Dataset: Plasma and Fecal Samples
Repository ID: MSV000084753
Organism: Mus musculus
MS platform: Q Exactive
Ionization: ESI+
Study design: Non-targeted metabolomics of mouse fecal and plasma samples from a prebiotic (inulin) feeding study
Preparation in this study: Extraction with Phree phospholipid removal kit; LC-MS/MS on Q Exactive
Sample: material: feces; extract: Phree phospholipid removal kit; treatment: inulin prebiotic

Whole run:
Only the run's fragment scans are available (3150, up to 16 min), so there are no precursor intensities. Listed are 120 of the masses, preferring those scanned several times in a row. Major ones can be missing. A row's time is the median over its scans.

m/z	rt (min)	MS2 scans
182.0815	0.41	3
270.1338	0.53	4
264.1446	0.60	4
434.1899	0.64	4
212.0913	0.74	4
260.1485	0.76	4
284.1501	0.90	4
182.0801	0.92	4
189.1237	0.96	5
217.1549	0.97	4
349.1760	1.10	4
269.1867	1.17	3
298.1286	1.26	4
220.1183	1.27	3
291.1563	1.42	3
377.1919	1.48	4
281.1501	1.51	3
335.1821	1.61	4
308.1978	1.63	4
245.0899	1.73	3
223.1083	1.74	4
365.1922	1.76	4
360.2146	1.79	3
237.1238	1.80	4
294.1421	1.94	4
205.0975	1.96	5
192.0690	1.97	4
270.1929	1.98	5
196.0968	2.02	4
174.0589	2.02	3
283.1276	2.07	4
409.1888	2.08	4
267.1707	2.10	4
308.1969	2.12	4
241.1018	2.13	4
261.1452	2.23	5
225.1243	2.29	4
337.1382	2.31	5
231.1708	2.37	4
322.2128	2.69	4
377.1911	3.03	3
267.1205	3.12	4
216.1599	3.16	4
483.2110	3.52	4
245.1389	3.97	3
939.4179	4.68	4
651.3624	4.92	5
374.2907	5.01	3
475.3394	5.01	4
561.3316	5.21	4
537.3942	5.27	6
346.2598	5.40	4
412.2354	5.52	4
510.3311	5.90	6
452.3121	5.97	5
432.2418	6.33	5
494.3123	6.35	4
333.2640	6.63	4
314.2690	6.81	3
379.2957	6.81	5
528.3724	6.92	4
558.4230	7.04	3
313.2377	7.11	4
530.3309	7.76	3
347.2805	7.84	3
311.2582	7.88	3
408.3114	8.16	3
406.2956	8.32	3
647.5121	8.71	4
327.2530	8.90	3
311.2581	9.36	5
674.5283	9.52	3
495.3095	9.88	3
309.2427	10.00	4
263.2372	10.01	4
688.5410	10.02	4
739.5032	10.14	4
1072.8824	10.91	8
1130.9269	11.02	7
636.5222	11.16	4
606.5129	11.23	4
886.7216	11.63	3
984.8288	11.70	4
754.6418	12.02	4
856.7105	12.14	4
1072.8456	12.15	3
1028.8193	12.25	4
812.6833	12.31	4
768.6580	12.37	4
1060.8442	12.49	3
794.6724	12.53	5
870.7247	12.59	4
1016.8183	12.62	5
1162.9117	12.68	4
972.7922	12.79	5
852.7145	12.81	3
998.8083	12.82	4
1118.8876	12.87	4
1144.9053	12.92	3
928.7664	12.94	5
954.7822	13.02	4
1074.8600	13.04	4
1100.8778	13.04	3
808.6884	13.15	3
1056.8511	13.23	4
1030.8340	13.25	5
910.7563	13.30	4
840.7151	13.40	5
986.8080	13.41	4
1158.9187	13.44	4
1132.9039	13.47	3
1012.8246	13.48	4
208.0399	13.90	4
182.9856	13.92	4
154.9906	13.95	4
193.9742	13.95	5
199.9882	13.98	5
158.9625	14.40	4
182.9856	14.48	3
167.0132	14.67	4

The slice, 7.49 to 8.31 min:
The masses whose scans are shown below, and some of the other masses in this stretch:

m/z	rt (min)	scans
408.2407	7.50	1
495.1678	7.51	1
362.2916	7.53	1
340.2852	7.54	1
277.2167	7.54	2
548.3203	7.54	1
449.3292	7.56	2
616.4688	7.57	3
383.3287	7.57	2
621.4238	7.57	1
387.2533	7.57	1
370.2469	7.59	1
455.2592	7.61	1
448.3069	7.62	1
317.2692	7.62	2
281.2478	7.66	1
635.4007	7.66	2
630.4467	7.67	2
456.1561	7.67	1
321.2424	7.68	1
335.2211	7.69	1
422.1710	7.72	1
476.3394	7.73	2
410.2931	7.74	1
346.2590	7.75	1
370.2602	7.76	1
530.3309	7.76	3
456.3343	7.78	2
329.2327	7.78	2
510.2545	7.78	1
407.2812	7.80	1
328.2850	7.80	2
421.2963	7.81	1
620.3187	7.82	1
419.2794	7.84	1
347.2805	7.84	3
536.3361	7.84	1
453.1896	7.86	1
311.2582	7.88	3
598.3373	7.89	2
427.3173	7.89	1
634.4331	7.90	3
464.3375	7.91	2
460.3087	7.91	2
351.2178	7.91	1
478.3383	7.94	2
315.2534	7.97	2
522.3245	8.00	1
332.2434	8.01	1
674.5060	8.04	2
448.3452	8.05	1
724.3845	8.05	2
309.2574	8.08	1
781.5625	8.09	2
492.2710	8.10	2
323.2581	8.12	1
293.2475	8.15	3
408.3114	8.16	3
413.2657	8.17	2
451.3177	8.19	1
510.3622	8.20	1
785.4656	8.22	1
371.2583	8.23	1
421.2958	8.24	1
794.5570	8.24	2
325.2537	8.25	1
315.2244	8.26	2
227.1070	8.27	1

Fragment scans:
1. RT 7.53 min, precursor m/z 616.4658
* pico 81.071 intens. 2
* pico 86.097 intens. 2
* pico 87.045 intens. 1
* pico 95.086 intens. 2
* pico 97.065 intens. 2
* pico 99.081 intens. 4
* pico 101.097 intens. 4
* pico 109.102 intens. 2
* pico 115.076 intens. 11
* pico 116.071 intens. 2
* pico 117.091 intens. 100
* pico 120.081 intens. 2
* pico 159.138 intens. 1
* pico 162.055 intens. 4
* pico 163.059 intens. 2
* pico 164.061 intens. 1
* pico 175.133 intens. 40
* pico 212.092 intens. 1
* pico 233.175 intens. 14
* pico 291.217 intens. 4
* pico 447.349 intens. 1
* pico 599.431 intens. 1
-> [M+NH4]+ of C30H62O11: PPG (10), CC(O)COC(C)COC(C)COC(C)COC(C)COC(C)COC(C)COC(C)COC(C)COC(C)CO, or an isomer much like it. Estimated probability 0.94. Class: Organooxygen compounds.
Structure candidates for C30H62O11 [M+NH4]+, most likely first:
PPG (10), CC(O)COC(C)COC(C)COC(C)COC(C)COC(C)COC(C)COC(C)COC(C)COC(C)CO, p=0.48
CC(O)COC(C)COC(C)COC(C)COC(C)COCC(C)OCC(C)OCC(C)OCC(C)OCC(C)O, p=0.10
other, p=0.42
Assigned peaks:
m/z 233.175 C12H25O4+
m/z 175.133 C9H19O3+
m/z 162.055 C9H8NO2+
m/z 117.091 C6H13O2+
m/z 115.076 C6H11O2+
m/z 101.097 C6H13O+
m/z 99.081 C6H11O+

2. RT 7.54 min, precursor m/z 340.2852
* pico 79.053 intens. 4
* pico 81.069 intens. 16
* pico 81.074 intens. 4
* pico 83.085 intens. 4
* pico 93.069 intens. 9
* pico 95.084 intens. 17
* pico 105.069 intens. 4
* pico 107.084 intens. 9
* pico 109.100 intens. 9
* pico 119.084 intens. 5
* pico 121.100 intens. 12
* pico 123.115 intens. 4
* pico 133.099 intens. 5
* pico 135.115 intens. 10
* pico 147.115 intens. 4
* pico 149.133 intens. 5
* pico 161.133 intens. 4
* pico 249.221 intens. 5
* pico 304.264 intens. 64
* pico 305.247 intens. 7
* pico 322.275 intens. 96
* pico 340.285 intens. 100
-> Tentative composition C20H38NO3+. This ion alone may not settle the call. Estimated probability 0.52.
Assigned peaks:
m/z 340.285 C20H38NO3+ precursor
m/z 322.275 C20H36NO2+ loss of H2O
m/z 305.247 C20H33O2+ loss of H2O + NH3
m/z 304.264 C20H34NO+ loss of 2 H2O
m/z 249.221 C17H29O+ loss of C3H9NO2
m/z 149.133 C11H17+

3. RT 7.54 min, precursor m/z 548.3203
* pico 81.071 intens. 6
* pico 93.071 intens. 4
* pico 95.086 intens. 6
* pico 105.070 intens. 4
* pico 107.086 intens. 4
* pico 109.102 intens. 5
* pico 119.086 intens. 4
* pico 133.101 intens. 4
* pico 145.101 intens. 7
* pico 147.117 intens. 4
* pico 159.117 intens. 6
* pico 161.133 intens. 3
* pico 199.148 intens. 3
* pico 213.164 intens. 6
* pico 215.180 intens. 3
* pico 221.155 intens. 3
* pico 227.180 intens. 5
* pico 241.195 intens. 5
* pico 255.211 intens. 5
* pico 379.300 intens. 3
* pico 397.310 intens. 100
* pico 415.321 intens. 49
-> Level 4: C30H42O8 | [M+NH4]+.
Assigned peaks:
m/z 415.321 C27H43O3+
m/z 397.310 C27H41O2+
m/z 255.211 C19H27+
m/z 241.195 C18H25+
m/z 227.180 C17H23+
m/z 213.164 C16H21+
m/z 159.117 C12H15+
m/z 145.101 C11H13+
m/z 133.101 C10H13+
m/z 109.102 C8H13+
m/z 95.086 C7H11+
m/z 81.071 C6H9+

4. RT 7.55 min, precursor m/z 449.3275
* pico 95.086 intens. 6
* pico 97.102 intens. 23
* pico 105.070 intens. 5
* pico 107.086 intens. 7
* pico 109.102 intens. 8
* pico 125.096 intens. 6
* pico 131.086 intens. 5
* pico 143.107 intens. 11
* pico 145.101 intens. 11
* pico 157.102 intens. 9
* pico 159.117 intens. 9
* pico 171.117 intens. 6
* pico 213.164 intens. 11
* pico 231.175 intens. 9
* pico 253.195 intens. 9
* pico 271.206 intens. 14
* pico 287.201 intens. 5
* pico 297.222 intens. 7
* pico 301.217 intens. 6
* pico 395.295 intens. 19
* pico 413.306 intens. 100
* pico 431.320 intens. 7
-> Level 3: related to the [M+H-H2O]+ ion of cholic acid, CC(CCC(=O)O)C1CCC2C3C(O)CC4CC(O)CCC4(C)C3CC(O)C12C, with +C3H6O (+58.0419 Da). Ion formula C27H45O5+. The formula is firmer than the structure.
Assigned peaks:
m/z 413.306 C27H41O3+ loss of 2 H2O
m/z 395.295 C27H39O2+ loss of 3 H2O
m/z 271.206 C19H27O+
m/z 231.175 C16H23O+
m/z 213.164 C16H21+
m/z 171.117 C13H15+
m/z 159.117 C12H15+
m/z 157.102 C12H13+
m/z 145.101 C11H13+
m/z 131.086 C10H11+
m/z 125.096 C8H13O+
m/z 109.102 C8H13+
m/z 107.086 C8H11+
m/z 105.070 C8H9+
m/z 95.086 C7H11+

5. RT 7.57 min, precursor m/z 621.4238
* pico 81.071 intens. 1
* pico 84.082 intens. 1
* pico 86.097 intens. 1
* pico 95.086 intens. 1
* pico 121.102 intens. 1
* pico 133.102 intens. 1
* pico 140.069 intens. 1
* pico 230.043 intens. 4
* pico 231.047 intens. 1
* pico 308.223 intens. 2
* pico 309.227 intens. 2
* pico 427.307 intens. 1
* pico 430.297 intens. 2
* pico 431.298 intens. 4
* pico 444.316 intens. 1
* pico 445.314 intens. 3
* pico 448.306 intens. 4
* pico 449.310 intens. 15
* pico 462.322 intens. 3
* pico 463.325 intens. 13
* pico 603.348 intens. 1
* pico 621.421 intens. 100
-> Elutes with scan 1, and together they fit one molecule, C30H62O11, as [M+NH4]+ there and [M+Na]+ here. Without that clue: Fragments with one fitting formula: 133.102 C10H13+, 121.102 C9H13+, 95.086 C7H11+, 86.097 C5H12N+, 84.082 C5H10N+, 81.071 C6H9+.

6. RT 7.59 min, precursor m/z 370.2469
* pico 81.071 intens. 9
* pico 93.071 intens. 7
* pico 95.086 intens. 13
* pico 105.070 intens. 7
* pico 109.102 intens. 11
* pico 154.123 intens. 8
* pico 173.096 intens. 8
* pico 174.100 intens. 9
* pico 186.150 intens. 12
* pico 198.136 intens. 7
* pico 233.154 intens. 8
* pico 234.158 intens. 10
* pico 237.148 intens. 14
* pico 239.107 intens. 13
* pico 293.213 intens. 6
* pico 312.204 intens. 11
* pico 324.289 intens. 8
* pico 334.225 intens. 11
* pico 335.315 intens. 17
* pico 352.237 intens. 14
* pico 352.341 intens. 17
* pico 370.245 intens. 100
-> Losses from the precursor: H2O to 352.237, 2 H2O to 334.225. Fragments with one fitting formula: 154.123 C9H16NO+, 109.102 C8H13+, 105.070 C8H9+, 95.086 C7H11+, 93.071 C7H9+, 81.071 C6H9+.

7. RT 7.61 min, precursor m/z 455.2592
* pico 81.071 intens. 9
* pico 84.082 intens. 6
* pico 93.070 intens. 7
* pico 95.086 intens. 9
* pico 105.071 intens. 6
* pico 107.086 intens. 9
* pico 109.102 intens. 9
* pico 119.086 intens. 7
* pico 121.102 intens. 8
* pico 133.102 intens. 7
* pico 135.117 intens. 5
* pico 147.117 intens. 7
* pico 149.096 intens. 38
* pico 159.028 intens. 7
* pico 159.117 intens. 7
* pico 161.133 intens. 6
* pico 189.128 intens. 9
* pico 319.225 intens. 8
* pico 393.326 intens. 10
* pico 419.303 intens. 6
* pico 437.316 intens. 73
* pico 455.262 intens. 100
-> Fragments with one fitting formula: 161.133 C12H17+, 159.117 C12H15+, 147.117 C11H15+, 135.117 C10H15+, 133.102 C10H13+, 121.102 C9H13+, 119.086 C9H11+, 109.102 C8H13+, 107.086 C8H11+, 105.071 C8H9+, 95.086 C7H11+, 93.070 C7H9+, 84.082 C5H10N+, 81.071 C6H9+.

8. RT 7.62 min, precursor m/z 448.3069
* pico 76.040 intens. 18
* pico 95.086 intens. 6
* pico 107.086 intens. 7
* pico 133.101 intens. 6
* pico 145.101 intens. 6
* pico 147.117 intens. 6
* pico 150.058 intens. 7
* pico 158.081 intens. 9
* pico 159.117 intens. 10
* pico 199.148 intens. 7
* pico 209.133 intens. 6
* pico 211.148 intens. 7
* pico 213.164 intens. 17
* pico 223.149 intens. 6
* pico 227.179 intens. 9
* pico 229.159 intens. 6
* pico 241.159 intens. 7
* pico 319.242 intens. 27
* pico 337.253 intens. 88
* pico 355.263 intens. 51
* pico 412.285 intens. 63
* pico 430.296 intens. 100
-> The ion is C26H42NO5+. Estimated probability 1.00. Class: Steroids and steroid derivatives.
Assigned peaks:
m/z 430.296 C26H40NO4+ loss of H2O
m/z 412.285 C26H38NO3+ loss of 2 H2O
m/z 355.263 C24H35O2+ loss of C2H7NO3
m/z 337.253 C24H33O+
m/z 319.242 C24H31+
m/z 241.159 C17H21O+
m/z 229.159 C16H21O+
m/z 227.179 C17H23+
m/z 223.149 C17H19+
m/z 213.164 C16H21+
m/z 211.148 C16H19+
m/z 209.133 C16H17+
m/z 199.148 C15H19+
m/z 159.117 C12H15+
m/z 158.081 C7H12NO3+
m/z 147.117 C11H15+
m/z 145.101 C11H13+
m/z 133.101 C10H13+
m/z 107.086 C8H11+
m/z 95.086 C7H11+
m/z 76.040 C2H6NO2+

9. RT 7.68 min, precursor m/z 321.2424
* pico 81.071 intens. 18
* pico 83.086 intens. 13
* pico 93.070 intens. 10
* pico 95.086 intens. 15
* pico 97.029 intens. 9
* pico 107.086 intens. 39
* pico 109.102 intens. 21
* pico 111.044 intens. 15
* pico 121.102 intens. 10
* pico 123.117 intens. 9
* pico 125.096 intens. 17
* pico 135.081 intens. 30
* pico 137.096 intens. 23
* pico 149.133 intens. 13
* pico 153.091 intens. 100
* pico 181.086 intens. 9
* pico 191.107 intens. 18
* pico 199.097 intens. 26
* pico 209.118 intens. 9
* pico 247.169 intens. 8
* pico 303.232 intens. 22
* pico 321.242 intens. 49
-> The ion is C20H33O3+. Estimated probability 1.00.
Assigned peaks:
m/z 321.242 C20H33O3+ precursor
m/z 303.232 C20H31O2+ loss of H2O
m/z 247.169 C16H23O2+ loss of C4H10O
m/z 209.118 C12H17O3+
m/z 191.107 C12H15O2+
m/z 181.086 C10H13O3+
m/z 153.091 C9H13O2+
m/z 149.133 C11H17+
m/z 137.096 C9H13O+
m/z 135.081 C9H11O+
m/z 125.096 C8H13O+
m/z 123.117 C9H15+
m/z 121.102 C9H13+
m/z 111.044 C6H7O2+
m/z 109.102 C8H13+
m/z 107.086 C8H11+
m/z 97.029 C5H5O2+
m/z 95.086 C7H11+
m/z 93.070 C7H9+
m/z 83.086 C6H11+
m/z 81.071 C6H9+

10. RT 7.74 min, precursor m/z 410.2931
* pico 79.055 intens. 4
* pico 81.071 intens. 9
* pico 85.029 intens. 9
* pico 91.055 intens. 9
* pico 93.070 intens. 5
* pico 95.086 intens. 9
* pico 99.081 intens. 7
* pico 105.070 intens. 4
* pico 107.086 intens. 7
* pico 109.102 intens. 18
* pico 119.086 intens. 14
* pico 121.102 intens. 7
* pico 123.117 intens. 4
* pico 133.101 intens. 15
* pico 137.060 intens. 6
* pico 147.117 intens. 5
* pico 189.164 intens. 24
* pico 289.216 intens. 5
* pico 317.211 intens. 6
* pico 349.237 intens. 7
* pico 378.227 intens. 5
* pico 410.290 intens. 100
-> Likely formula C23H39NO5 ([M+H]+, ion C23H40NO5+). Estimated probability 0.78.
Assigned peaks:
m/z 410.290 C23H40NO5+ precursor
m/z 349.237 C21H33O4+ loss of C2H7NO
m/z 317.211 C20H29O3+
m/z 289.216 C19H29O2+
m/z 189.164 C14H21+
m/z 147.117 C11H15+
m/z 137.060 C8H9O2+
m/z 133.101 C10H13+
m/z 123.117 C9H15+
m/z 121.102 C9H13+
m/z 119.086 C9H11+
m/z 109.102 C8H13+
m/z 107.086 C8H11+
m/z 105.070 C8H9+
m/z 99.081 C6H11O+
m/z 95.086 C7H11+
m/z 93.070 C7H9+
m/z 91.055 C7H7+
m/z 85.029 C4H5O2+
m/z 81.071 C6H9+
m/z 79.055 C6H7+

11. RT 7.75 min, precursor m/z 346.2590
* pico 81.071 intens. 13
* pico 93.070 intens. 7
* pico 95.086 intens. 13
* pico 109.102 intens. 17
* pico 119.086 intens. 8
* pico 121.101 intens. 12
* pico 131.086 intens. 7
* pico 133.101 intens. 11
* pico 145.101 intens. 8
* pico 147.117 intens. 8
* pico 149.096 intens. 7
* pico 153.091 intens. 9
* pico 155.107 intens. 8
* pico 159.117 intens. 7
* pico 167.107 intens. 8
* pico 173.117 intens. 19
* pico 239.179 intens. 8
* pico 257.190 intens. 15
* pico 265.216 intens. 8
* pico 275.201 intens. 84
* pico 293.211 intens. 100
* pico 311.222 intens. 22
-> Level 3: related to the [M+NH4]+ ion of alprostadil, CCCCCC(O)C=CC1C(O)CC(=O)C1CCCCCCC(=O)O, with -C2H2 (-26.0157 Da). Ion C18H36NO5+, neutral C18H32O5. The scaffold is a hypothesis.
Assigned peaks:
m/z 311.222 C18H31O4+ loss of H2O + NH3
m/z 293.211 C18H29O3+ loss of 2 H2O + NH3
m/z 275.201 C18H27O2+
m/z 265.216 C17H29O2+
m/z 257.190 C18H25O+
m/z 159.117 C12H15+
m/z 147.117 C11H15+
m/z 145.101 C11H13+
m/z 133.101 C10H13+
m/z 131.086 C10H11+
m/z 121.101 C9H13+
m/z 119.086 C9H11+
m/z 109.102 C8H13+
m/z 95.086 C7H11+
m/z 93.070 C7H9+
m/z 81.071 C6H9+

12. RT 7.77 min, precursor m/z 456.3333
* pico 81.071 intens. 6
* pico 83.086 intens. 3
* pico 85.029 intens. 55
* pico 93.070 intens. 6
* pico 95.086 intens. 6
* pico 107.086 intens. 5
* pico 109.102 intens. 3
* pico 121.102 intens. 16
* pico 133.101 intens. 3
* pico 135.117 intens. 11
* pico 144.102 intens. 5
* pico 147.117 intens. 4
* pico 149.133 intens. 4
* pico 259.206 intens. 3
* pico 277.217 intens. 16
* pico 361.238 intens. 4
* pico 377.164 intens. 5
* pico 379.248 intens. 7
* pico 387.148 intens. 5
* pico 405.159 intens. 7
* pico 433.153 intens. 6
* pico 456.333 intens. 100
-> [M+H]+ of CAR 18:2;O2, C25H45NO6 (rule-based lipid annotation).
Assigned peaks:
m/z 456.333 C25H46NO6+ precursor
m/z 379.248 C22H35O5+
m/z 361.238 C22H33O4+
m/z 277.217 C18H29O2+
m/z 149.133 C11H17+
m/z 147.117 C11H15+
m/z 144.102 C7H14NO2+
m/z 135.117 C10H15+
m/z 133.101 C10H13+
m/z 121.102 C9H13+
m/z 109.102 C8H13+
m/z 107.086 C8H11+
m/z 95.086 C7H11+
m/z 93.070 C7H9+
m/z 85.029 C4H5O2+
m/z 83.086 C6H11+
m/z 81.071 C6H9+

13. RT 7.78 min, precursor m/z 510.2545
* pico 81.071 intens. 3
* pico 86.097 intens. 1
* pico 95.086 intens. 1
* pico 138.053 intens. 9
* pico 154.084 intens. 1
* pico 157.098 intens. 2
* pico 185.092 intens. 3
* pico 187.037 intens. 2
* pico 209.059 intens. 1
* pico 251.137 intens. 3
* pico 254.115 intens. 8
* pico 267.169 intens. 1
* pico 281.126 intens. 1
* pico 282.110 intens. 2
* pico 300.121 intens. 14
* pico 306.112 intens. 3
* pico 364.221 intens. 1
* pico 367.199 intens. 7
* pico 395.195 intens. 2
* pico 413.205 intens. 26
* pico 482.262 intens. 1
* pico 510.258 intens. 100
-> Likely formula C26H37N3O6 ([M+Na]+, ion C26H37N3NaO6+). Estimated probability 0.95.
Assigned peaks:
m/z 510.258 C26H37N3NaO6+ precursor
m/z 413.205 C21H30N2NaO5+ loss of C5H7NO
m/z 395.195 C21H28N2NaO4+
m/z 367.199 C20H28N2NaO3+
m/z 364.221 C17H31N3NaO4+
m/z 306.112 C17H17NNaO3+
m/z 281.126 C15H18N2NaO2+
m/z 267.169 C12H24N2NaO3+
m/z 251.137 C11H20N2NaO3+
m/z 187.037 C9H8NaO3+
m/z 185.092 C8H13N2O3+
m/z 157.098 C7H13N2O2+
m/z 154.084 C6H13NNaO2+
m/z 138.053 C5H9NNaO2+
m/z 95.086 C7H11+
m/z 81.071 C6H9+

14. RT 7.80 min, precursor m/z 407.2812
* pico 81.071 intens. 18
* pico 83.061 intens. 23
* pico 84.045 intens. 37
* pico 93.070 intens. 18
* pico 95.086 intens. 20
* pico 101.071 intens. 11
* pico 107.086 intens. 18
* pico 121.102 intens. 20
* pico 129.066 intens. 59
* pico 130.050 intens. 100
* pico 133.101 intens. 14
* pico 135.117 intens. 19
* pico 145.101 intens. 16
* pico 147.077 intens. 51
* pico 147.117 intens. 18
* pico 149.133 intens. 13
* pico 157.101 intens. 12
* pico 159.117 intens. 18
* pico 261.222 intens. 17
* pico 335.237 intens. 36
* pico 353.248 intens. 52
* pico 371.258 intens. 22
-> Likely formula C24H38O5 ([M+H]+, ion C24H39O5+). Estimated probability 0.83. Class: Steroids and steroid derivatives.
Assigned peaks:
m/z 371.258 C24H35O3+ loss of 2 H2O
m/z 353.248 C24H33O2+ loss of 3 H2O
m/z 335.237 C24H31O+
m/z 261.222 C18H29O+
m/z 159.117 C12H15+
m/z 157.101 C12H13+
m/z 149.133 C11H17+
m/z 147.117 C11H15+
m/z 145.101 C11H13+
m/z 135.117 C10H15+
m/z 133.101 C10H13+
m/z 121.102 C9H13+
m/z 107.086 C8H11+
m/z 95.086 C7H11+
m/z 93.070 C7H9+
m/z 81.071 C6H9+

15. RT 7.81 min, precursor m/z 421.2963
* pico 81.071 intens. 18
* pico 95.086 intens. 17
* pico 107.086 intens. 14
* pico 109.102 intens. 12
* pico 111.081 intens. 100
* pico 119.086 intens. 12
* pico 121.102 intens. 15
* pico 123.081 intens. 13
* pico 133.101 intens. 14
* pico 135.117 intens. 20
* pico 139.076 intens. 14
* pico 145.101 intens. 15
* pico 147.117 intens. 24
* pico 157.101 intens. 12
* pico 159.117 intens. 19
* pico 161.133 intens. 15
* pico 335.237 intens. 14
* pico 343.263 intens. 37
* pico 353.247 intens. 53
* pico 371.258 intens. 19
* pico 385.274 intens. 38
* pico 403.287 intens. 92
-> Level 3: related to the [M+H]+ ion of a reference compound, COC(=O)CCC(C)C1CCC2C3CC(=O)C4CC(O)CCC4(C)C3CCC12C, with +O (+15.9949 Da). That gives C25H40O5 ([M+H]+). Treat the relationship as a lead only.
Assigned peaks:
m/z 403.287 C25H39O4+ loss of H2O
m/z 161.133 C12H17+
m/z 159.117 C12H15+
m/z 157.101 C12H13+
m/z 147.117 C11H15+
m/z 145.101 C11H13+
m/z 139.076 C8H11O2+
m/z 135.117 C10H15+
m/z 133.101 C10H13+
m/z 123.081 C8H11O+
m/z 121.102 C9H13+
m/z 119.086 C9H11+
m/z 111.081 C7H11O+
m/z 109.102 C8H13+
m/z 107.086 C8H11+
m/z 95.086 C7H11+
m/z 81.071 C6H9+

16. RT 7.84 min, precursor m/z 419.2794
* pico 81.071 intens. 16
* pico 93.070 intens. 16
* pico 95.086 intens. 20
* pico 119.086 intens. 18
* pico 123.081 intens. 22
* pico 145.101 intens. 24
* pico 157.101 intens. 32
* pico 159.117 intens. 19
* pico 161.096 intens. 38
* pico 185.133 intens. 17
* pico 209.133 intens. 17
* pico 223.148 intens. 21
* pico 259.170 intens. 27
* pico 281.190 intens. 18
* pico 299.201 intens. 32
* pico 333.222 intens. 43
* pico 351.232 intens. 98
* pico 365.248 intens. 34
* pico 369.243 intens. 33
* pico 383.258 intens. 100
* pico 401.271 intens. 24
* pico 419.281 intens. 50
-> Likely formula C25H38O5 ([M+H]+, ion C25H39O5+). Estimated probability 0.71. Class: Steroids and steroid derivatives.
Assigned peaks:
m/z 419.281 C25H39O5+ precursor
m/z 401.271 C25H37O4+ loss of H2O
m/z 383.258 C25H35O3+ loss of 2 H2O
m/z 369.243 C24H33O3+
m/z 365.248 C25H33O2+ loss of 3 H2O
m/z 351.232 C24H31O2+
m/z 333.222 C24H29O+
m/z 299.201 C20H27O2+
m/z 259.170 C17H23O2+
m/z 223.148 C17H19+
m/z 209.133 C16H17+
m/z 185.133 C14H17+
m/z 161.096 C11H13O+
m/z 159.117 C12H15+
m/z 157.101 C12H13+
m/z 145.101 C11H13+
m/z 123.081 C8H11O+
m/z 119.086 C9H11+
m/z 95.086 C7H11+
m/z 93.070 C7H9+
m/z 81.071 C6H9+

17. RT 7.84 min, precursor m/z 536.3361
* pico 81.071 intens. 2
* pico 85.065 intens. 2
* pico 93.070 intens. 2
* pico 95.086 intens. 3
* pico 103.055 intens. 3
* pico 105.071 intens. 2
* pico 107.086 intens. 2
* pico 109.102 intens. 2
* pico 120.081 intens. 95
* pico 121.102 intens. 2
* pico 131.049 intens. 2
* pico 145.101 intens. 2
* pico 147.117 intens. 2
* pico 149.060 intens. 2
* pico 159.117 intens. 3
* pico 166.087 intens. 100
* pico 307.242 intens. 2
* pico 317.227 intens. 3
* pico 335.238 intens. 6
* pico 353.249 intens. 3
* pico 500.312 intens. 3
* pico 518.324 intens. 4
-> Level 3: related to the [M+H-H2O]+ ion of Phe-gMCA, CC(CCC(=O)NC(Cc1ccccc1)C(=O)O)C1CCC2C3C(O)C(O)C4CC(O)CCC4(C)C3CCC12C, with -H2 (-2.0157 Da). Ion formula C33H46NO5+.
Assigned peaks:
m/z 353.249 C24H33O2+
m/z 335.238 C24H31O+
m/z 317.227 C24H29+
m/z 166.087 C9H12NO2+
m/z 159.117 C12H15+
m/z 149.060 C9H9O2+
m/z 147.117 C11H15+
m/z 145.101 C11H13+
m/z 131.049 C9H7O+
m/z 121.102 C9H13+
m/z 120.081 C8H10N+
m/z 109.102 C8H13+
m/z 107.086 C8H11+
m/z 105.071 C8H9+
m/z 103.055 C8H7+
m/z 95.086 C7H11+
m/z 93.070 C7H9+
m/z 85.065 C5H9O+

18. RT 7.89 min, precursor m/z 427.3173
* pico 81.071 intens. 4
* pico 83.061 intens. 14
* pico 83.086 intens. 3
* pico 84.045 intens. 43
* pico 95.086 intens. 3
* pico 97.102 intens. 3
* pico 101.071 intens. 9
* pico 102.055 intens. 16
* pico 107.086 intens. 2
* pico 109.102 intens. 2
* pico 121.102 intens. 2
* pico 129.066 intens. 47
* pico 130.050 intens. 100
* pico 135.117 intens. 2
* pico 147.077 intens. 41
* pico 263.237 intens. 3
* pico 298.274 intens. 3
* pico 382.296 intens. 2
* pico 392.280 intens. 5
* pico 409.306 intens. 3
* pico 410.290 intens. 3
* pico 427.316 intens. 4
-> Likely formula C23H42N2O5 ([M+H]+, ion C23H43N2O5+). Estimated probability 0.95. Class: Carboxylic acids and derivatives.
Assigned peaks:
m/z 427.316 C23H43N2O5+ precursor
m/z 392.280 C23H38NO4+ loss of H2O + NH3
m/z 147.077 C5H11N2O3+
m/z 130.050 C5H8NO3+
m/z 129.066 C5H9N2O2+
m/z 102.055 C4H8NO2+
m/z 101.071 C4H9N2O+
m/z 84.045 C4H6NO+
m/z 83.061 C4H7N2+
m/z 81.071 C6H9+

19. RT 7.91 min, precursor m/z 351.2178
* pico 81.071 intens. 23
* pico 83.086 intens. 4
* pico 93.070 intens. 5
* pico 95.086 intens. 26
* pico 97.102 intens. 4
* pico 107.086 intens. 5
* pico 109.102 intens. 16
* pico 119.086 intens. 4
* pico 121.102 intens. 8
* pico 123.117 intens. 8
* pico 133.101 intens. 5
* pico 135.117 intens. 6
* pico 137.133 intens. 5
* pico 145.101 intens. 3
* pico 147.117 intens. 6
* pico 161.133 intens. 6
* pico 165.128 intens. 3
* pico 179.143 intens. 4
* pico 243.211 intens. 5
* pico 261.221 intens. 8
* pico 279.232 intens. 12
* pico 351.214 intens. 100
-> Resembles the [M+H-H2O]+ spectrum of FA 17:2;O (m/z 265.2162); the precursor differs by +C3H2O3. That gives C20H31O5+. The link is tentative.
Assigned peaks:
m/z 351.214 C20H31O5+ precursor
m/z 147.117 C11H15+
m/z 145.101 C11H13+
m/z 137.133 C10H17+
m/z 135.117 C10H15+
m/z 133.101 C10H13+
m/z 123.117 C9H15+
m/z 121.102 C9H13+
m/z 119.086 C9H11+
m/z 109.102 C8H13+
m/z 107.086 C8H11+
m/z 97.102 C7H13+
m/z 95.086 C7H11+
m/z 93.070 C7H9+
m/z 83.086 C6H11+
m/z 81.071 C6H9+

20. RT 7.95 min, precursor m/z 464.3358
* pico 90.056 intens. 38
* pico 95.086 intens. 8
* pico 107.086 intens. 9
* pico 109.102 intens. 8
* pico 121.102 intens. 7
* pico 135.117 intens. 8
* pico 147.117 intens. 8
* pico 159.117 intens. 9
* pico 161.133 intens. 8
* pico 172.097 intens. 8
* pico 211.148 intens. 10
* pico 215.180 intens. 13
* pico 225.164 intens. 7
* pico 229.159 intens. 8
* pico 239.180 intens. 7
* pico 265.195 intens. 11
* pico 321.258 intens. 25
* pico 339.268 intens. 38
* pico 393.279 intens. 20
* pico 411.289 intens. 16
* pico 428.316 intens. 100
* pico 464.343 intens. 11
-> The ion is C27H46NO5+. Estimated probability 1.00. Class: Steroids and steroid derivatives.
Assigned peaks:
m/z 464.343 C27H46NO5+ precursor
m/z 428.316 C27H42NO3+ loss of 2 H2O
m/z 411.289 C27H39O3+ loss of 2 H2O + NH3
m/z 393.279 C27H37O2+
m/z 339.268 C24H35O+
m/z 321.258 C24H33+
m/z 239.180 C18H23+
m/z 229.159 C16H21O+
m/z 225.164 C17H21+
m/z 215.180 C16H23+
m/z 211.148 C16H19+
m/z 172.097 C8H14NO3+
m/z 161.133 C12H17+
m/z 159.117 C12H15+
m/z 147.117 C11H15+
m/z 135.117 C10H15+
m/z 121.102 C9H13+
m/z 109.102 C8H13+
m/z 107.086 C8H11+
m/z 95.086 C7H11+
m/z 90.056 C3H8NO2+

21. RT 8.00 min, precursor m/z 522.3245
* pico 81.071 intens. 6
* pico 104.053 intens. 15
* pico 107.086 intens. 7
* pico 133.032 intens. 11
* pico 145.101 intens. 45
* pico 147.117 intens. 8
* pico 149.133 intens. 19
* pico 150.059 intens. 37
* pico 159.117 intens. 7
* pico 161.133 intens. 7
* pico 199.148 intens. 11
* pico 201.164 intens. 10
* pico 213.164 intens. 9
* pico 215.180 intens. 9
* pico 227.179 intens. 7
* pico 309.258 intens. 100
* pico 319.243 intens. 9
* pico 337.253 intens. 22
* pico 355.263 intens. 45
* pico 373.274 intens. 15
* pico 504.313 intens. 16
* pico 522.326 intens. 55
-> Tentative composition C29H48NO5S+. Estimated probability 0.84. Class: Steroids and steroid derivatives.
Assigned peaks:
m/z 522.326 C29H48NO5S+ precursor
m/z 373.274 C24H37O3+
m/z 355.263 C24H35O2+
m/z 337.253 C24H33O+
m/z 309.258 C23H33+
m/z 227.179 C17H23+
m/z 215.180 C16H23+
m/z 213.164 C16H21+
m/z 201.164 C15H21+
m/z 199.148 C15H19+
m/z 161.133 C12H17+
m/z 159.117 C12H15+
m/z 150.059 C5H12NO2S+
m/z 149.133 C11H17+
m/z 147.117 C11H15+
m/z 145.101 C11H13+
m/z 133.032 C5H9O2S+
m/z 107.086 C8H11+
m/z 104.053 C4H10NS+
m/z 81.071 C6H9+

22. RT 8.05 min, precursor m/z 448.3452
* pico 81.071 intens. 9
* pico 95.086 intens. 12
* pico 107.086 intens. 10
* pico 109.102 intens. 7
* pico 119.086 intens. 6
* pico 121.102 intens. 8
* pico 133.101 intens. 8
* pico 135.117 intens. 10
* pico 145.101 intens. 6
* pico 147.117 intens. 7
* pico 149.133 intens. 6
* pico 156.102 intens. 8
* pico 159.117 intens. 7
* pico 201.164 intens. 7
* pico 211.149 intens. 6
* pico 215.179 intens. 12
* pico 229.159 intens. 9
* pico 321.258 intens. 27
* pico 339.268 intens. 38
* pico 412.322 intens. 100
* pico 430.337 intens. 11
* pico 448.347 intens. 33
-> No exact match. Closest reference: Ala-DCA, CC(NC(=O)CCC(C)C1CCC2C3CCC4CC(O)CCC4(C)C3CC(O)C12C)C(=O)O ([M+H]+ 464.3370), shifted by -15.9949 (-O). That gives C27H45NO4 ([M+H]+). Likely change: one oxygen fewer (a deoxy form). The formula is firmer than the structure.
Assigned peaks:
m/z 448.347 C27H46NO4+ precursor
m/z 412.322 C27H42NO2+ loss of 2 H2O
m/z 339.268 C24H35O+
m/z 321.258 C24H33+
m/z 229.159 C16H21O+
m/z 215.179 C16H23+
m/z 211.149 C16H19+
m/z 201.164 C15H21+
m/z 159.117 C12H15+
m/z 156.102 C8H14NO2+
m/z 149.133 C11H17+
m/z 147.117 C11H15+
m/z 145.101 C11H13+
m/z 135.117 C10H15+
m/z 133.101 C10H13+
m/z 121.102 C9H13+
m/z 119.086 C9H11+
m/z 109.102 C8H13+
m/z 107.086 C8H11+
m/z 95.086 C7H11+
m/z 81.071 C6H9+

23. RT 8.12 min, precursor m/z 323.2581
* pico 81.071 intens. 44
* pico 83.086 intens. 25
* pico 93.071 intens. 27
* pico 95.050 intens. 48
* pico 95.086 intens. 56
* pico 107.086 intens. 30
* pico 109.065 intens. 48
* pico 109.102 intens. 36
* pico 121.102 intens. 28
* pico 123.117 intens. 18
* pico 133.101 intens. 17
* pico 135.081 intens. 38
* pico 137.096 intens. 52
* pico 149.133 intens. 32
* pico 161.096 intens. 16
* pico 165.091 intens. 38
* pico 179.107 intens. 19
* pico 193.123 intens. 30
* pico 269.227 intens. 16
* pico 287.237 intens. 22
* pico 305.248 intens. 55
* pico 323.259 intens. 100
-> The ion is C20H35O3+. Estimated probability 1.00.
Assigned peaks:
m/z 323.259 C20H35O3+ precursor
m/z 305.248 C20H33O2+ loss of H2O
m/z 287.237 C20H31O+ loss of 2 H2O
m/z 269.227 C20H29+ loss of 3 H2O
m/z 193.123 C12H17O2+
m/z 179.107 C11H15O2+
m/z 165.091 C10H13O2+
m/z 161.096 C11H13O+
m/z 149.133 C11H17+
m/z 137.096 C9H13O+
m/z 135.081 C9H11O+
m/z 133.101 C10H13+
m/z 123.117 C9H15+
m/z 121.102 C9H13+
m/z 109.102 C8H13+
m/z 109.065 C7H9O+
m/z 107.086 C8H11+
m/z 95.086 C7H11+
m/z 95.050 C6H7O+
m/z 93.071 C7H9+
m/z 83.086 C6H11+
m/z 81.071 C6H9+

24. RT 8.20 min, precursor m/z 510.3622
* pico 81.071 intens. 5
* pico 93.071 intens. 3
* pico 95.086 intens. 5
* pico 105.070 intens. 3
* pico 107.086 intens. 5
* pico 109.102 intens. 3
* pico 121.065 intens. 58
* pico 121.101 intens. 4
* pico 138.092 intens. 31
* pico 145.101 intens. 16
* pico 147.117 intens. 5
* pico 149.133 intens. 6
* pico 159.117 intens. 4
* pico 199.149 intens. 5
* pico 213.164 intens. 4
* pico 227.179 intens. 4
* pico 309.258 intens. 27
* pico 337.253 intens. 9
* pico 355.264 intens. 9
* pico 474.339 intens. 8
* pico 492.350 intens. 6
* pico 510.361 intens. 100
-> Fragments with one fitting formula: 159.117 C12H15+, 149.133 C11H17+, 147.117 C11H15+, 145.101 C11H13+, 121.101 C9H13+, 121.065 C8H9O+, 109.102 C8H13+, 107.086 C8H11+, 105.070 C8H9+, 95.086 C7H11+, 93.071 C7H9+, 81.071 C6H9+.

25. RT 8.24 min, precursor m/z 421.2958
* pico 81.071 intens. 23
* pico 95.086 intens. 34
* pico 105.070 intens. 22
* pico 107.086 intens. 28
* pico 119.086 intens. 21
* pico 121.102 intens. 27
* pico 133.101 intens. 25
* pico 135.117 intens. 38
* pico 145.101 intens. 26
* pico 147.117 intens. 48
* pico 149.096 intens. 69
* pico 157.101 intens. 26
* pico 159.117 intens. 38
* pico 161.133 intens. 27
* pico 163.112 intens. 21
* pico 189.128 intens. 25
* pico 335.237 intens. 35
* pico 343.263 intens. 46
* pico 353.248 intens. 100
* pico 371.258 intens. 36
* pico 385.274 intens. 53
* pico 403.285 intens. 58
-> Formula only (level 4): C25H40O5, [M+H]+.
Assigned peaks:
m/z 403.285 C25H39O4+ loss of H2O
m/z 385.274 C25H37O3+ loss of 2 H2O
m/z 371.258 C24H35O3+
m/z 353.248 C24H33O2+
m/z 343.263 C23H35O2+ loss of C2H6O3
m/z 335.237 C24H31O+
m/z 189.128 C13H17O+
m/z 163.112 C11H15O+
m/z 161.133 C12H17+
m/z 159.117 C12H15+
m/z 157.101 C12H13+
m/z 149.096 C10H13O+
m/z 147.117 C11H15+
m/z 145.101 C11H13+
m/z 135.117 C10H15+
m/z 133.101 C10H13+
m/z 121.102 C9H13+
m/z 119.086 C9H11+
m/z 107.086 C8H11+
m/z 105.070 C8H9+
m/z 95.086 C7H11+
m/z 81.071 C6H9+

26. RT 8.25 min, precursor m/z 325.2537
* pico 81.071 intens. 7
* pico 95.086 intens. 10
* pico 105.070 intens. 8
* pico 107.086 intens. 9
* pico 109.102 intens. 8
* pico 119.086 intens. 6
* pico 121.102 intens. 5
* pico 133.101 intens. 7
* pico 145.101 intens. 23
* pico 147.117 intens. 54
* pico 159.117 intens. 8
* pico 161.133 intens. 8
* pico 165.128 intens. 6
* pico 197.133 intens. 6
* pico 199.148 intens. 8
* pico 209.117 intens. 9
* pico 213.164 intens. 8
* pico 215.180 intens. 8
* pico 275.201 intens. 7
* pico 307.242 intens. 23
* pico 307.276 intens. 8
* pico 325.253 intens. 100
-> The ion is C23H33O+. Estimated probability 0.99.
Assigned peaks:
m/z 325.253 C23H33O+ precursor
m/z 307.242 C23H31+ loss of H2O
m/z 215.180 C16H23+
m/z 213.164 C16H21+
m/z 199.148 C15H19+
m/z 197.133 C15H17+
m/z 165.128 C11H17O+
m/z 161.133 C12H17+
m/z 159.117 C12H15+
m/z 147.117 C11H15+
m/z 145.101 C11H13+
m/z 133.101 C10H13+
m/z 121.102 C9H13+
m/z 119.086 C9H11+
m/z 109.102 C8H13+
m/z 107.086 C8H11+
m/z 105.070 C8H9+
m/z 95.086 C7H11+
m/z 81.071 C6H9+

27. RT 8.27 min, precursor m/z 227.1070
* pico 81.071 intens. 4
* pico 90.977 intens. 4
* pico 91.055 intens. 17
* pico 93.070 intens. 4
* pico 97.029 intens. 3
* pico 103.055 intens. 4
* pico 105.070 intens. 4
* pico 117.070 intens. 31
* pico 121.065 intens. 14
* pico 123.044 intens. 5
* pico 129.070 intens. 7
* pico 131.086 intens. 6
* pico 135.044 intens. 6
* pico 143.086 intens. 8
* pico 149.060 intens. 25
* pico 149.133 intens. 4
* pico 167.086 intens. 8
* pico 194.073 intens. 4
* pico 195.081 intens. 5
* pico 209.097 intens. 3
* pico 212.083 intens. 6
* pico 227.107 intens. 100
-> The ion is C15H15O2+. Estimated probability 1.00.
Assigned peaks:
m/z 227.107 C15H15O2+ precursor
m/z 212.083 C14H12O2+•
m/z 209.097 C15H13O+ loss of H2O
m/z 195.081 C14H11O+ loss of CH4O
m/z 194.073 C14H10O+•
m/z 167.086 C13H11+ loss of C2H4O2
m/z 149.060 C9H9O2+ loss of C6H6
m/z 143.086 C11H11+ loss of C4H4O2
m/z 135.044 C8H7O2+ loss of C7H8
m/z 131.086 C10H11+ loss of C5H4O2
m/z 129.070 C10H9+ loss of C5H6O2
m/z 123.044 C7H7O2+
m/z 121.065 C8H9O+
m/z 117.070 C9H9+
m/z 105.070 C8H9+
m/z 103.055 C8H7+
m/z 97.029 C5H5O2+
m/z 93.070 C7H9+
m/z 91.055 C7H7+
m/z 81.071 C6H9+

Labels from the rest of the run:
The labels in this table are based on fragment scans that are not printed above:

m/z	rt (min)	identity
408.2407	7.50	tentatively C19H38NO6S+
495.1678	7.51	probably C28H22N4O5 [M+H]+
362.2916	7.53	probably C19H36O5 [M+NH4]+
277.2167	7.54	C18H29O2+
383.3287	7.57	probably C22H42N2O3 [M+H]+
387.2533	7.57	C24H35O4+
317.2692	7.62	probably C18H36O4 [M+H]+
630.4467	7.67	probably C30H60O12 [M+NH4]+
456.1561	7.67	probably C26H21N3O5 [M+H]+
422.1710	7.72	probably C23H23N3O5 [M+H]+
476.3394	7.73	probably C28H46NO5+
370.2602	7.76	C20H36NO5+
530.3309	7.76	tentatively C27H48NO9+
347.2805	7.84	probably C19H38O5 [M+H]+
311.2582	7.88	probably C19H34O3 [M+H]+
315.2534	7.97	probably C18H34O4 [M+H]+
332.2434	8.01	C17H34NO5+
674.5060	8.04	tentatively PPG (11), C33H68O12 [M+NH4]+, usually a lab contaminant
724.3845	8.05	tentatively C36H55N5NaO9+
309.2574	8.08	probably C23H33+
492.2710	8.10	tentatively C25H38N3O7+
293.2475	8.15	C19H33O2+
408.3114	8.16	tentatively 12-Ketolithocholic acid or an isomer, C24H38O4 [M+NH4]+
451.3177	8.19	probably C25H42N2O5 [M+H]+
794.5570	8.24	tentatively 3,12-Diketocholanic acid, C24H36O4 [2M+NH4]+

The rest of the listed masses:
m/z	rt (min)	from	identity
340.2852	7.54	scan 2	tentatively C20H38NO3+
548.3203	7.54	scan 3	probably C30H42O8 [M+NH4]+
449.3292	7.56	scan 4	C27H45O5+
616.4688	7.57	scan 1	PPG (10) or an isomer, C30H62O11 [M+NH4]+, usually a lab contaminant
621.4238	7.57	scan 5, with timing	probably [M+Na]+ of the molecule that gives 616.4688 (PPG (10) or an isomer), usually a lab contaminant
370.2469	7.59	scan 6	unknown
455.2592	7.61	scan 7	unknown
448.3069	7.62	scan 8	C26H42NO5+
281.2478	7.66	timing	probably [M+H-2H2O]+ of the molecule that gives 317.2692 (C18H36O4)
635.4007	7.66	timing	probably [M+Na]+ of the molecule that gives 630.4467 (C30H60O12)
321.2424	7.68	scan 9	C20H33O3+
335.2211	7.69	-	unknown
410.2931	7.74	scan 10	probably C23H39NO5 [M+H]+
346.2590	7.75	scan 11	probably C18H32O5 [M+NH4]+
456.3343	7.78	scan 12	CAR 18:2;O2, C25H45NO6 [M+H]+
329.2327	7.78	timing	probably [M+H]+ of the molecule that gives 346.2590 (C18H32O5)
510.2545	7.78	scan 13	probably C26H37N3O6 [M+Na]+
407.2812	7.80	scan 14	probably C24H38O5 [M+H]+
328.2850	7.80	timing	probably [M+NH4]+ of the molecule that gives 311.2582 (C19H34O3)
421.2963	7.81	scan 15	probably C25H40O5 [M+H]+
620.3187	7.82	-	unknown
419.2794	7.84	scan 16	probably C25H38O5 [M+H]+
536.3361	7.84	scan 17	C33H46NO5+
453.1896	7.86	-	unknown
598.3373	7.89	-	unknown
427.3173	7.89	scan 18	probably C23H42N2O5 [M+H]+
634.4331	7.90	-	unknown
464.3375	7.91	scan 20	C27H46NO5+
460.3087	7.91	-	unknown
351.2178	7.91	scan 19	C20H31O5+
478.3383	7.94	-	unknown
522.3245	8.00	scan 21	tentatively C29H48NO5S+
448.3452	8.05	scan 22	probably C27H45NO4 [M+H]+
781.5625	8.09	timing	probably [2M+H]+ of the molecule that gives 408.3114 (tentatively 12-Ketolithocholic acid or an isomer)
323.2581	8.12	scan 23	C20H35O3+
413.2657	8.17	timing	probably [M+Na]+ of the molecule that gives 408.3114 (tentatively 12-Ketolithocholic acid or an isomer)
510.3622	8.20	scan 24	unknown
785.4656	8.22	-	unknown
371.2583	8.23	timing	probably [M+H-H2O]+ of the molecule that gives 794.5570 (tentatively 3,12-Diketocholanic acid)
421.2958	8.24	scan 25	probably C25H40O5 [M+H]+
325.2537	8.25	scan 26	C23H33O+
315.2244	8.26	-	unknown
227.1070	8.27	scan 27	C15H15O2+

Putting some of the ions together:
- At 7.57 min, 2 masses probably come from one molecule, PPG (10) or an isomer (C30H62O11), usually a lab contaminant: 616.4688 [M+NH4]+ and 621.4238 [M+Na]+.
- At 7.62 min, 2 masses probably come from one molecule, C18H36O4: 317.2692 [M+H]+ and 281.2478 [M+H-2H2O]+.
- At 7.67 min, 2 masses probably come from one molecule, C30H60O12: 630.4467 [M+NH4]+ and 635.4007 [M+Na]+.
- At 7.75 min, 2 masses probably come from one molecule, C18H32O5: 346.2590 [M+NH4]+ and 329.2327 [M+H]+.
- At 7.88 min, 2 masses probably come from one molecule, C19H34O3: 311.2582 [M+H]+ and 328.2850 [M+NH4]+.
- At 8.16 min, 3 masses probably come from one molecule, tentatively 12-Ketolithocholic acid or an isomer (C24H38O4): 408.3114 [M+NH4]+, 413.2657 [M+Na]+ and 781.5625 [2M+H]+.
- At 8.24 min, 2 masses probably come from one molecule, tentatively 3,12-Diketocholanic acid (C24H36O4): 794.5570 [2M+NH4]+ and 371.2583 [M+H-H2O]+.